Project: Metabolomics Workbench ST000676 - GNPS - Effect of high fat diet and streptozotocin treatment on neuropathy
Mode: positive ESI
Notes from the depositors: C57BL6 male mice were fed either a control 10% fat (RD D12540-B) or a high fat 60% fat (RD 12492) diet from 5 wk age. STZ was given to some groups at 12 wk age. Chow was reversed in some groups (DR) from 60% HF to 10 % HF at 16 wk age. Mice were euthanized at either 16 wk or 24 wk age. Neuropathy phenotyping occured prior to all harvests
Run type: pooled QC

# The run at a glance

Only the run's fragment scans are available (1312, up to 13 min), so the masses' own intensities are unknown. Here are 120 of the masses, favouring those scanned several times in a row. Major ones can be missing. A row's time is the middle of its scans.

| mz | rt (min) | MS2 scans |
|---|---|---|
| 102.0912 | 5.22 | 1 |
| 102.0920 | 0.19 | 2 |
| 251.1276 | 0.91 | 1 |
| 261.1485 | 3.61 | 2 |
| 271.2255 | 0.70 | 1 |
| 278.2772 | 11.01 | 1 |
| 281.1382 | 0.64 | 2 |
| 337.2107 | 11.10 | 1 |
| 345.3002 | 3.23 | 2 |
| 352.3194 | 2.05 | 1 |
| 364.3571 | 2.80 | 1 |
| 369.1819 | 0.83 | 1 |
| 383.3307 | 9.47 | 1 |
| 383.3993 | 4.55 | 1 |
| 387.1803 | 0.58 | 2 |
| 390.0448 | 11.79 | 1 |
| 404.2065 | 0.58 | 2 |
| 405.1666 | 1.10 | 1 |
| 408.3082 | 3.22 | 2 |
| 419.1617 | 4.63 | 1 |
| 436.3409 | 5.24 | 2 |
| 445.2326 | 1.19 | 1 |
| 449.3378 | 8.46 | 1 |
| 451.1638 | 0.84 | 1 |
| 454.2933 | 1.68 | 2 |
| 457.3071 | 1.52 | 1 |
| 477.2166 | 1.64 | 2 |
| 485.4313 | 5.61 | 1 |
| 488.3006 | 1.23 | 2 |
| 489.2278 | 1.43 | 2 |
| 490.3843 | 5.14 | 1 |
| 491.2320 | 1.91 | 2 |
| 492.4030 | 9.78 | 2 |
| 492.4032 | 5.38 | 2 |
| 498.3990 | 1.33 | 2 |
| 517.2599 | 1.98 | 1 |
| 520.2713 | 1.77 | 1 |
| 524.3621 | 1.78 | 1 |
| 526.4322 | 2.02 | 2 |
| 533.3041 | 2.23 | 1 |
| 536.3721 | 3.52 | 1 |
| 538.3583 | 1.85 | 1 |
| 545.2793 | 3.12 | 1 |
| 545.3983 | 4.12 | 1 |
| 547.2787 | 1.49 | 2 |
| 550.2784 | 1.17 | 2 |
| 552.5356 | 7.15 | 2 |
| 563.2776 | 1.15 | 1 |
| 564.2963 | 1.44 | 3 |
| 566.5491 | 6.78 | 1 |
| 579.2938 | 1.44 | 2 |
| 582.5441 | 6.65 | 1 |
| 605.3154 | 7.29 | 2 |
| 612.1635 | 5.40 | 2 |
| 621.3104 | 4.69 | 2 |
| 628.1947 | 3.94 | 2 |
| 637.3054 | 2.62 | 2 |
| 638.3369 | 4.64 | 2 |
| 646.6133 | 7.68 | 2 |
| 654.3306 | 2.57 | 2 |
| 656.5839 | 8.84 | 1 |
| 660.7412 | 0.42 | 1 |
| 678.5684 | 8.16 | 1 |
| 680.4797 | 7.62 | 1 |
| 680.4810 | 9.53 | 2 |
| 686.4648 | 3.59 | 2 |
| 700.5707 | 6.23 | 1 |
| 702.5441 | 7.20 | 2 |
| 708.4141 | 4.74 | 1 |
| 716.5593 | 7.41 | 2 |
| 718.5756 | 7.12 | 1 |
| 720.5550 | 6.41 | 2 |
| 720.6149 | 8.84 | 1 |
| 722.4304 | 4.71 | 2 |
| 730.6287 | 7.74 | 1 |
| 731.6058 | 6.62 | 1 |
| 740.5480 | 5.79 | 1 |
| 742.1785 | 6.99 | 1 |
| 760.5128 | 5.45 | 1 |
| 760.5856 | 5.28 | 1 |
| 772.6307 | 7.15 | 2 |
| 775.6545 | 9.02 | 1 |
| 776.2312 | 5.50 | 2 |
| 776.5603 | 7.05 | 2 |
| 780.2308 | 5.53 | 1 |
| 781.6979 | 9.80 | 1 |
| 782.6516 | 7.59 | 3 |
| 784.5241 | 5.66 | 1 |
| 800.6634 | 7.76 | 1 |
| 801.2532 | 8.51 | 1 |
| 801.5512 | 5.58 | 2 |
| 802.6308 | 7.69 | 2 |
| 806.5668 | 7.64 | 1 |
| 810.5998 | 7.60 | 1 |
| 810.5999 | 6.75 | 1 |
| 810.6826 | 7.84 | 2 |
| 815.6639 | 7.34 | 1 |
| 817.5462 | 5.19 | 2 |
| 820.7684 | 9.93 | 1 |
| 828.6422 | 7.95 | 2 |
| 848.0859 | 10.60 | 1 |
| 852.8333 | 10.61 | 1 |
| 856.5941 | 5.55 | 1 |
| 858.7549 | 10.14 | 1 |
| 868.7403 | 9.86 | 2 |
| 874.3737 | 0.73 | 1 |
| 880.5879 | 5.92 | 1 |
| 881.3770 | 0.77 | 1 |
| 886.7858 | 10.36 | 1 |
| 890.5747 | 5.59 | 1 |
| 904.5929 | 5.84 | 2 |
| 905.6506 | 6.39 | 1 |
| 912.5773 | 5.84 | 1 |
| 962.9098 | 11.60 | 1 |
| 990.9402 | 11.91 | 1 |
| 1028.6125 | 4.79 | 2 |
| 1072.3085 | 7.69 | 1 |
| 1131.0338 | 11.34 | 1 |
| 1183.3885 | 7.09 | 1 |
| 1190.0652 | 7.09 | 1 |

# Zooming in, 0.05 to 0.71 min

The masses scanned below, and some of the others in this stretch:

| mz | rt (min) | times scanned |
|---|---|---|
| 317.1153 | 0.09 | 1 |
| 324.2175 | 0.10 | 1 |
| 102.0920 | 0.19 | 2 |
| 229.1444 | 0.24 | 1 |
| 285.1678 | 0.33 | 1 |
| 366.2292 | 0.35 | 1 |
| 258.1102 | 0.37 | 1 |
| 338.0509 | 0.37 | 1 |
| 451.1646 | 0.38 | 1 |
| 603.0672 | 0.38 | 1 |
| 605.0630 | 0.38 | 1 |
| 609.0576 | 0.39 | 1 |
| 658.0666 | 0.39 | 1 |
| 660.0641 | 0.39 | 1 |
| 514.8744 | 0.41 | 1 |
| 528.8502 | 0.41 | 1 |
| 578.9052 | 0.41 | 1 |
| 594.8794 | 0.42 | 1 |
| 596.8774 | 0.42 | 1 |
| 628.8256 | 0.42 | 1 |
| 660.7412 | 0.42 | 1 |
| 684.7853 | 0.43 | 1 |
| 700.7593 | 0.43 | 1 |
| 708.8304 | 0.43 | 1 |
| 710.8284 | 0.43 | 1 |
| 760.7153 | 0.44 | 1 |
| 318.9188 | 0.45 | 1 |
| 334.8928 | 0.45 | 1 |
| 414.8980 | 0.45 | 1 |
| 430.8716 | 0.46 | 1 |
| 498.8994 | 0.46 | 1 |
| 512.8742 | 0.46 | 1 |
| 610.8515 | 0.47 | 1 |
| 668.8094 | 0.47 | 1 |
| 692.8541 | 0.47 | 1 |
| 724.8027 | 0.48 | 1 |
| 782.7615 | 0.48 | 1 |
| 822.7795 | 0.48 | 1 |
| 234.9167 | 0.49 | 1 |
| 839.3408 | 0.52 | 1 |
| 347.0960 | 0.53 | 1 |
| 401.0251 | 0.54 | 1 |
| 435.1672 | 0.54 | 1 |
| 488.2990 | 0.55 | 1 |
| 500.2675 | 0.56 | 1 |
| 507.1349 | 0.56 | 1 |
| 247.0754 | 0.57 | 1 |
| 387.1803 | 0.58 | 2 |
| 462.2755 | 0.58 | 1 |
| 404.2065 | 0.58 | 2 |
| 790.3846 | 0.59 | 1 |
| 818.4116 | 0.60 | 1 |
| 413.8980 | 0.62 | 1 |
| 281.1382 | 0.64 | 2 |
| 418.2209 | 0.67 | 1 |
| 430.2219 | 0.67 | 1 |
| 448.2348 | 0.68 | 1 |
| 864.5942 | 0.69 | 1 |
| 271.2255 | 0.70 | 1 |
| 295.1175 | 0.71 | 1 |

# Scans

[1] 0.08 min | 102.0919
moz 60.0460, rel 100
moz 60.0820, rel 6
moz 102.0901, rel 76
Best ion formula, uncertain: C5H12NO+.

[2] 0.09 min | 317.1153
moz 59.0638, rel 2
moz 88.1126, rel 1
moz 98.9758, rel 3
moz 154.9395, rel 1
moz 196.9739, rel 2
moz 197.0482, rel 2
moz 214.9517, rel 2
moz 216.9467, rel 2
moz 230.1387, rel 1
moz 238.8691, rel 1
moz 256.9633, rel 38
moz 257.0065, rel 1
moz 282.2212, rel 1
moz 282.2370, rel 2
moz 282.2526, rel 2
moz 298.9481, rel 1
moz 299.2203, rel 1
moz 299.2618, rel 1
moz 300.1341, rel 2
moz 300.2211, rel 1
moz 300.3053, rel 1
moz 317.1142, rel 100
Best ion formula, uncertain: C16H22KO4+. This ion alone may not settle the call.

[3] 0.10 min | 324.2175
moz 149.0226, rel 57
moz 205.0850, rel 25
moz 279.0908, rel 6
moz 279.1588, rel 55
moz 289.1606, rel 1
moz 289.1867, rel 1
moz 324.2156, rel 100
Ion formula C18H30NO4+; adduct and structure open. A better scan would help confirm this. Confidence 0.96.
Peak formulas, by exact mass: 324.2156 C18H30NO4+ (precursor); 279.1588 C16H23O4+ loss of C2H7N; 149.0226 C8H5O3+

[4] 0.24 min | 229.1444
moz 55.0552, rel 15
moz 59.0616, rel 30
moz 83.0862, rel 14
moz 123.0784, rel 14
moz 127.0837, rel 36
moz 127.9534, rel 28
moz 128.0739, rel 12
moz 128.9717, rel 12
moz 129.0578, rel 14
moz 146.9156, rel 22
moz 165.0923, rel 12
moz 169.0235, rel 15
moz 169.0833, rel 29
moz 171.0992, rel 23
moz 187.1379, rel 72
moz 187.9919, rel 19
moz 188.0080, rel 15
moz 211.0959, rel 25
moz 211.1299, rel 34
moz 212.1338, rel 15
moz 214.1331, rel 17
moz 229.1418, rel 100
Best ion formula, uncertain: C12H21O4+. The call may need more than this one scan.

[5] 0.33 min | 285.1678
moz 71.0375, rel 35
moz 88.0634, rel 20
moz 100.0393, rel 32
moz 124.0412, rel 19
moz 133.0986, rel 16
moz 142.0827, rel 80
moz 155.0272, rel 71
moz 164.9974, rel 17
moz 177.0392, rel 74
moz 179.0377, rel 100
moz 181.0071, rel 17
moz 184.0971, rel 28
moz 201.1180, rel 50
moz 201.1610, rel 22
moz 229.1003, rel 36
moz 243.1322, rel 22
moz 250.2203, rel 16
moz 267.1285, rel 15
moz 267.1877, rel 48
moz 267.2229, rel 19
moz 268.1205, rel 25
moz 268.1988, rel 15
No formula scored well. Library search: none.

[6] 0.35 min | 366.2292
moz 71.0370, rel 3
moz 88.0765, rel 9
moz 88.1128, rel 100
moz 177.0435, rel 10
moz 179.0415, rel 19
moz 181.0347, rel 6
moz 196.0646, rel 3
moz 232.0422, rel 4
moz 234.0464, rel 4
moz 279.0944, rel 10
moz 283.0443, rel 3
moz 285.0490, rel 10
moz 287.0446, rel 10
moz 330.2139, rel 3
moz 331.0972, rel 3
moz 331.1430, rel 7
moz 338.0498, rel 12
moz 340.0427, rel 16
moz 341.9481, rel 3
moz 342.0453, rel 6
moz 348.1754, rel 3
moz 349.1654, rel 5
By mass alone: 88.1128 C5H14N+, 88.0765 C4H10NO+. No formula scored well. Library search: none.

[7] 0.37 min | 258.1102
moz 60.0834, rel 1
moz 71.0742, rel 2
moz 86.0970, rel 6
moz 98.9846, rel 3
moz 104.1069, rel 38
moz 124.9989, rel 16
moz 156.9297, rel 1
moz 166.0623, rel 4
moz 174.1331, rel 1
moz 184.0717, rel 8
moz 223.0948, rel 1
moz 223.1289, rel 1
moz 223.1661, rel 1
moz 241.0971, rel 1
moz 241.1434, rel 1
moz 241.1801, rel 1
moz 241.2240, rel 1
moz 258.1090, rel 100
Putatively Glycero-3-phosphocholine (C8H20NO6P, [M+H]+): C[N+](C)(C)CCOP(=O)([O-])OCC(O)CO. Class: Lipids and lipid-like molecules / Glycerophospholipids.
Peak formulas, by exact mass: 258.1090 C8H21NO6P+ (precursor); 166.0623 C5H13NO3P+ loss of C3H8O3; 124.9989 C2H6O4P+ loss of C6H15NO2; 104.1069 C5H14NO+ loss of C3H7O5P; 98.9846 H4O4P+ loss of C8H17NO2; 86.0970 C5H12N+ loss of C3H9O6P

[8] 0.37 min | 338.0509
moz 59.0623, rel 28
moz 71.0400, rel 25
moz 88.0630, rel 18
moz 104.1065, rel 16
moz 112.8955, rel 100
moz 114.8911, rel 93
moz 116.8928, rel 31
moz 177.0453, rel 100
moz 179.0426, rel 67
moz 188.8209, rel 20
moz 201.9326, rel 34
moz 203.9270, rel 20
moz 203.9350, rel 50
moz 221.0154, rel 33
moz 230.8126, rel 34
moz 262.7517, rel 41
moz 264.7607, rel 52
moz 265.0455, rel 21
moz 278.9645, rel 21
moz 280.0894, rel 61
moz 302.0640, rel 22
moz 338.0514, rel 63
Reads as inorganic or metal-containing ion. Confidence 0.80.

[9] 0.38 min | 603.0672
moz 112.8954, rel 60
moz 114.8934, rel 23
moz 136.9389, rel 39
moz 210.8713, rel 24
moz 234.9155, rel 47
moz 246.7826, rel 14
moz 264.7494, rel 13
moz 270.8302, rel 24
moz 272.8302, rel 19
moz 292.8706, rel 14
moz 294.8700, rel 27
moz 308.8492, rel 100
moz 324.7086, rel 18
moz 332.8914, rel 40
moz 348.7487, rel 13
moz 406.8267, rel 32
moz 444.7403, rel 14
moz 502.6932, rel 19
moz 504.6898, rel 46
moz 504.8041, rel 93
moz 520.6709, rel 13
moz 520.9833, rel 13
Reads as inorganic or metal-containing ion. Confidence 0.80.

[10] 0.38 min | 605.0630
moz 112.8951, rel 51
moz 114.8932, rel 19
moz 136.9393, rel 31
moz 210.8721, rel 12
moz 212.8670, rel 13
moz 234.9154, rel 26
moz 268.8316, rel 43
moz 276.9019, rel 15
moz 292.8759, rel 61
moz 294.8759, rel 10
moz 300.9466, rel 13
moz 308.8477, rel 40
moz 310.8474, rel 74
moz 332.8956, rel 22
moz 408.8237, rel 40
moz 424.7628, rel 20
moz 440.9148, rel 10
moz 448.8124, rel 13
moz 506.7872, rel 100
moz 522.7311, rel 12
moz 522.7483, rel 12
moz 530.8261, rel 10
Reads as inorganic or metal-containing ion. Confidence 0.80.

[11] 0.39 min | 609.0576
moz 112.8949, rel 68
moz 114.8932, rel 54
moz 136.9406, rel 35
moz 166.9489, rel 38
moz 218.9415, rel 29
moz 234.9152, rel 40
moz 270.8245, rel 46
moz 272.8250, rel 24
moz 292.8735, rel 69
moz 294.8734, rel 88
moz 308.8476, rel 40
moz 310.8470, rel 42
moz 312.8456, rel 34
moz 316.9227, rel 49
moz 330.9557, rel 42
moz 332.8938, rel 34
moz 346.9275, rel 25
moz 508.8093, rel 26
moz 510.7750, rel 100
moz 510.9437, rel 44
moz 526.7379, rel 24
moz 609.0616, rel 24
Reads as inorganic or metal-containing ion. Confidence 0.80.

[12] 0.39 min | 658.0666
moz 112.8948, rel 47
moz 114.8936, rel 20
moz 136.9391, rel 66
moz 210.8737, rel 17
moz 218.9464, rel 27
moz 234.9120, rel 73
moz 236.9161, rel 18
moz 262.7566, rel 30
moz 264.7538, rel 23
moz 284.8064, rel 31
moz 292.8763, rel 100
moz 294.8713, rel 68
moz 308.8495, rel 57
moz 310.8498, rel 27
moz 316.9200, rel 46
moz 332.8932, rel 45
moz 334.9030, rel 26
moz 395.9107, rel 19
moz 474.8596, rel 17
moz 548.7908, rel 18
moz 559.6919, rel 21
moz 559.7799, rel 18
Reads as inorganic or metal-containing ion. Confidence 0.65.

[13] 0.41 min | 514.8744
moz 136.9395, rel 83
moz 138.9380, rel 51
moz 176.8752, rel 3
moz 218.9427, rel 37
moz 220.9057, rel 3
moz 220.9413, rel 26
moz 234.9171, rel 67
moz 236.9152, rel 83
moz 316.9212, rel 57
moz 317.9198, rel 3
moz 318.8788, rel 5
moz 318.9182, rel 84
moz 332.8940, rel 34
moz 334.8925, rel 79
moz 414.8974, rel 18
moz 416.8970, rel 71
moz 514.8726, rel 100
Reads as inorganic or metal-containing ion. Confidence 0.80.

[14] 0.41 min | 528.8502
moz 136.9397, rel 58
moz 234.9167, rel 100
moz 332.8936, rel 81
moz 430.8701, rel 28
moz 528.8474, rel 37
Reads as inorganic or metal-containing ion. Confidence 0.80.

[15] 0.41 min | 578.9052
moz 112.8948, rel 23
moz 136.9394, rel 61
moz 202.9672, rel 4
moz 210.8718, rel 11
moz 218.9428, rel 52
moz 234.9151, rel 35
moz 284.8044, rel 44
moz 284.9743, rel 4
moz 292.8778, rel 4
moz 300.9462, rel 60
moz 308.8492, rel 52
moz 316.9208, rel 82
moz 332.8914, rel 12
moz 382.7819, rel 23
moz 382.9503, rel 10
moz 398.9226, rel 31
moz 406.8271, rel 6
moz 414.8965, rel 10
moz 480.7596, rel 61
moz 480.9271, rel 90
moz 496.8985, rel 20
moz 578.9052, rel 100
Reads as inorganic or metal-containing ion. Confidence 0.80.

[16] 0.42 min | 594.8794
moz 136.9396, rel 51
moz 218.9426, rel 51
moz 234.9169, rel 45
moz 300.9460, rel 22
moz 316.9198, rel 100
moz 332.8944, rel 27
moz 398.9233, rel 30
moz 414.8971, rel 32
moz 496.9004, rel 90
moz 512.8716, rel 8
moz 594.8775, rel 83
Reads as inorganic or metal-containing ion. Confidence 0.80.

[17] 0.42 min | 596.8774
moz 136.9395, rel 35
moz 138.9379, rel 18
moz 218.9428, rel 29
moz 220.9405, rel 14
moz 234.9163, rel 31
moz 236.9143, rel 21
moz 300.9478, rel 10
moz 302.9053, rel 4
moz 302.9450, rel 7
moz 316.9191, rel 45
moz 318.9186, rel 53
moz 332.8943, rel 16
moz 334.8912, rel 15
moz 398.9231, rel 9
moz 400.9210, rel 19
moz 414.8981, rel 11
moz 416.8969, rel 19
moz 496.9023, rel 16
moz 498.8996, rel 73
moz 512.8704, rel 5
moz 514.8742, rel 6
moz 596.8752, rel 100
Reads as inorganic or metal-containing ion. Confidence 0.80.

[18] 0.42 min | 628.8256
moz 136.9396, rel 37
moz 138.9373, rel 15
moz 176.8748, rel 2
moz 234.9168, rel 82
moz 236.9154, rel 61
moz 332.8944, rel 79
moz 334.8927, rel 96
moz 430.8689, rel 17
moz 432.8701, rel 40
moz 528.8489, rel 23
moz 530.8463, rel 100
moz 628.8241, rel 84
Reads as inorganic or metal-containing ion. Confidence 0.80.

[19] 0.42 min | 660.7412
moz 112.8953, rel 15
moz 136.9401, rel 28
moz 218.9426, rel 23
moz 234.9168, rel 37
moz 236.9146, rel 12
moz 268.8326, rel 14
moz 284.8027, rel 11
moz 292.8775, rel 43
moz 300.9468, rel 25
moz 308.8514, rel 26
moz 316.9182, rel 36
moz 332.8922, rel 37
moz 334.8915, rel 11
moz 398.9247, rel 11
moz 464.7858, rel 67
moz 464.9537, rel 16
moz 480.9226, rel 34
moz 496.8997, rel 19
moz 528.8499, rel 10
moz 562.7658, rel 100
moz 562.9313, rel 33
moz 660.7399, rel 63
Reads as inorganic or metal-containing ion. Confidence 0.80.

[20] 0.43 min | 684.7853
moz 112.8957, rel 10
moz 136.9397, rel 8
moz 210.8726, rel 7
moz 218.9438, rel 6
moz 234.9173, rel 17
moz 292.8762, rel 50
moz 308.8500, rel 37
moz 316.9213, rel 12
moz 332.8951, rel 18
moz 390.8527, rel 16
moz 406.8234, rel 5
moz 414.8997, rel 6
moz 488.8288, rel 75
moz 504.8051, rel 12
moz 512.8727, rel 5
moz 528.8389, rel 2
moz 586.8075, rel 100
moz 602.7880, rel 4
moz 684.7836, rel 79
Reads as inorganic or metal-containing ion. Confidence 0.80.

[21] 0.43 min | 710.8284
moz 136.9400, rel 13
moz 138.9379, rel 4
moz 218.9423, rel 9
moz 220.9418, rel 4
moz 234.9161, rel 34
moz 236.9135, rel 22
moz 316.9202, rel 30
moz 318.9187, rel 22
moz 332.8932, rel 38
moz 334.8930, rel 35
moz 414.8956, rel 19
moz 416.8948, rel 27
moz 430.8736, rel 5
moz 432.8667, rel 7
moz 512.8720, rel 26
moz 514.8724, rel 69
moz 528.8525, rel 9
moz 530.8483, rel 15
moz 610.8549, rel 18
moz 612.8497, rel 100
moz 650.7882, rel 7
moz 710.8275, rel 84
Reads as salt cluster ion (C9H13O20PNa7K2+). Confidence 0.53.

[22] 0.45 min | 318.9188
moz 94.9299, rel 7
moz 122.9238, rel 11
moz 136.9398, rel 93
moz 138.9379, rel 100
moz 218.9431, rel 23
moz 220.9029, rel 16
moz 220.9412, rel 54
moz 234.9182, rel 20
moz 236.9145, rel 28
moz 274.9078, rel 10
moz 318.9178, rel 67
Reads as inorganic or metal-containing ion. Confidence 0.80.

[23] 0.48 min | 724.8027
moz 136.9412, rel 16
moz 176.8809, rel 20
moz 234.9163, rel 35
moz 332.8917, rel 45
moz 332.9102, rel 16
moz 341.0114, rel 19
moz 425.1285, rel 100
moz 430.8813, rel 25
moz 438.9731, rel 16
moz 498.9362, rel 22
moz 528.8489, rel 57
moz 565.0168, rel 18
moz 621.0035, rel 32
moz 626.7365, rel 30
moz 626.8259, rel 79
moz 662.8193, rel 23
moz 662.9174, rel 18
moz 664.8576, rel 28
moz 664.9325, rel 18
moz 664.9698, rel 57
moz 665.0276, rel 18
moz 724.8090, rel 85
Losses from the precursor: H3PO4 to 626.8259. No formula scored well. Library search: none.

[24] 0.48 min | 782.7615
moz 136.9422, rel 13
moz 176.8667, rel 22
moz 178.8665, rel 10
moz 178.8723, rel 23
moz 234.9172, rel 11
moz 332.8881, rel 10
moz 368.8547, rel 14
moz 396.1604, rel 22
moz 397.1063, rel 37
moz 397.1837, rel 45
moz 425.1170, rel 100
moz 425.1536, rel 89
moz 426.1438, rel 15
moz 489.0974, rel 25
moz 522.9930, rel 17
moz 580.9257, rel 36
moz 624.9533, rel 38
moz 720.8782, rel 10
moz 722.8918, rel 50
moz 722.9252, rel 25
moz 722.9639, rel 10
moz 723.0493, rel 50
Best ion formula, uncertain: C49H100NO5+.

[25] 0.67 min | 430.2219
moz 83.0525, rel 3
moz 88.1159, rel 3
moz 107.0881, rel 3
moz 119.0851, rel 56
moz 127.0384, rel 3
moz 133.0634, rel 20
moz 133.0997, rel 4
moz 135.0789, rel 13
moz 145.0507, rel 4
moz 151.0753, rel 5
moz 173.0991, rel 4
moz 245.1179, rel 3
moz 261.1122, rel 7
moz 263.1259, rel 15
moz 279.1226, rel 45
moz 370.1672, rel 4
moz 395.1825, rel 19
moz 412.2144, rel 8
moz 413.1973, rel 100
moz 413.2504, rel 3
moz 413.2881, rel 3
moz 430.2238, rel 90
Ion formula C24H32NO6+; adduct and structure open. Confidence 0.99.
Peak formulas, by exact mass: 430.2238 C24H32NO6+ (precursor); 413.1973 C24H29O6+ loss of NH3; 395.1825 C24H27O5+ loss of H2O + NH3; 279.1226 C15H19O5+ loss of C9H13NO; 263.1259 C15H19O4+ loss of C9H13NO2; 261.1122 C15H17O4+ loss of C9H15NO2; 151.0753 C9H11O2+; 119.0851 C9H11+

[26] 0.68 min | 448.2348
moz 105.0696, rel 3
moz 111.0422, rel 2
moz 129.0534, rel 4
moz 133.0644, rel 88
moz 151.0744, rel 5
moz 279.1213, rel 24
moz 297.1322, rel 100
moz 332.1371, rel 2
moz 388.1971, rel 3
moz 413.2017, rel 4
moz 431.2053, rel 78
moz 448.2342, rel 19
Ion C24H34NO7+, likely [M+NH4]+ of C24H30O7; structure open. Confidence 0.97.
Peak formulas, by exact mass: 448.2342 C24H34NO7+ (precursor); 431.2053 C24H31O7+ loss of NH3; 297.1322 C15H21O6+ loss of C9H13NO; 279.1213 C15H19O5+ loss of C9H15NO2; 151.0744 C9H11O2+; 133.0644 C9H9O+; 129.0534 C6H9O3+

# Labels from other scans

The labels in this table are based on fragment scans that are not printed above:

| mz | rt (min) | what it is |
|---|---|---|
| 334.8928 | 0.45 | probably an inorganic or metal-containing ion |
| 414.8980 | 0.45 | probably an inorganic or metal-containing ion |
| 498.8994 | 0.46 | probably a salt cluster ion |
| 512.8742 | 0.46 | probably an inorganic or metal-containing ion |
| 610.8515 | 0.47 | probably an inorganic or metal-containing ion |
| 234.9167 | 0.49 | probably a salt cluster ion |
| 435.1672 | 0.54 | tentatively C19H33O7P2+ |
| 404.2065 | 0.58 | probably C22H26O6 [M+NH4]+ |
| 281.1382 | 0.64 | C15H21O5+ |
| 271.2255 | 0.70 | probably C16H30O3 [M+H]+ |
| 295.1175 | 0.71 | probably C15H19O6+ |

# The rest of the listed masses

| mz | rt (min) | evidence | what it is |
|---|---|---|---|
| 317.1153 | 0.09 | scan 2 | tentatively C16H22KO4+ |
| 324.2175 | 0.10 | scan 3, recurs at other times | probably C18H30NO4+ (perhaps background, or a peak's tail) |
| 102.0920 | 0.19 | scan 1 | tentatively C5H12NO+ |
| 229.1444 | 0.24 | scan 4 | tentatively C12H21O4+ |
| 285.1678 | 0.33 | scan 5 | not assigned |
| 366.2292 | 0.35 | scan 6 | not assigned |
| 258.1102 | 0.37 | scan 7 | putatively Glycero-3-phosphocholine, C8H20NO6P [M+H]+ |
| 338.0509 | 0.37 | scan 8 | probably an inorganic or metal-containing ion |
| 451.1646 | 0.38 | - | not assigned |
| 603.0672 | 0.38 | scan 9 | probably an inorganic or metal-containing ion |
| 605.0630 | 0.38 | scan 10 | probably an inorganic or metal-containing ion |
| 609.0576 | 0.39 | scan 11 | probably an inorganic or metal-containing ion |
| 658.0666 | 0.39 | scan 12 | probably an inorganic or metal-containing ion |
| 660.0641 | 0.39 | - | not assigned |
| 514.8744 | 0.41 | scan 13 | probably an inorganic or metal-containing ion |
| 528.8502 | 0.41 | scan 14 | probably an inorganic or metal-containing ion |
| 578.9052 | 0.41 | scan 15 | probably an inorganic or metal-containing ion |
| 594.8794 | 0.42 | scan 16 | probably an inorganic or metal-containing ion |
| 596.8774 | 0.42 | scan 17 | probably an inorganic or metal-containing ion |
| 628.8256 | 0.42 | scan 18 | probably an inorganic or metal-containing ion |
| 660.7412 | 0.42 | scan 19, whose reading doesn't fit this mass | not assigned |
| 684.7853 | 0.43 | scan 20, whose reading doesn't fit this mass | not assigned |
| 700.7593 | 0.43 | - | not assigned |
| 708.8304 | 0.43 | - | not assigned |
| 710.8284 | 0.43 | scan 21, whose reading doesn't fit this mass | not assigned |
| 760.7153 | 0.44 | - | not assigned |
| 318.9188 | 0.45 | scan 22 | probably an inorganic or metal-containing ion |
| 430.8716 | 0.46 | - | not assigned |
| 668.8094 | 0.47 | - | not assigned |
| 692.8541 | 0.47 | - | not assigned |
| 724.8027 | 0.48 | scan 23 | not assigned |
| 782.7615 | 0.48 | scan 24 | tentatively C49H100NO5+ |
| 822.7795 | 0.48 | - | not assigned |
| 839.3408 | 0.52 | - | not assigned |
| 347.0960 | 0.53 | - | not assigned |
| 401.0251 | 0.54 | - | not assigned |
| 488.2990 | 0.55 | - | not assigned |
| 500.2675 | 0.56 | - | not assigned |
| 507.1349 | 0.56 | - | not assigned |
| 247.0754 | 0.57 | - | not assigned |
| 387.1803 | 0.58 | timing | probably [M+H]+ of the molecule that gives 404.2065 (C22H26O6) |
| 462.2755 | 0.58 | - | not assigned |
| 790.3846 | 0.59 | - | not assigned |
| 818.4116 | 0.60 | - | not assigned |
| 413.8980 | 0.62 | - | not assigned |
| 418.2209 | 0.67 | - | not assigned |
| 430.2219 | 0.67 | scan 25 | C24H32NO6+ |
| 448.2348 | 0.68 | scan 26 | probably C24H30O7 [M+NH4]+ |
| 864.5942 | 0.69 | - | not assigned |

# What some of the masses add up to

- At 0.58 min, 2 masses probably come from one molecule, C22H26O6: 404.2065 [M+NH4]+ and 387.1803 [M+H]+.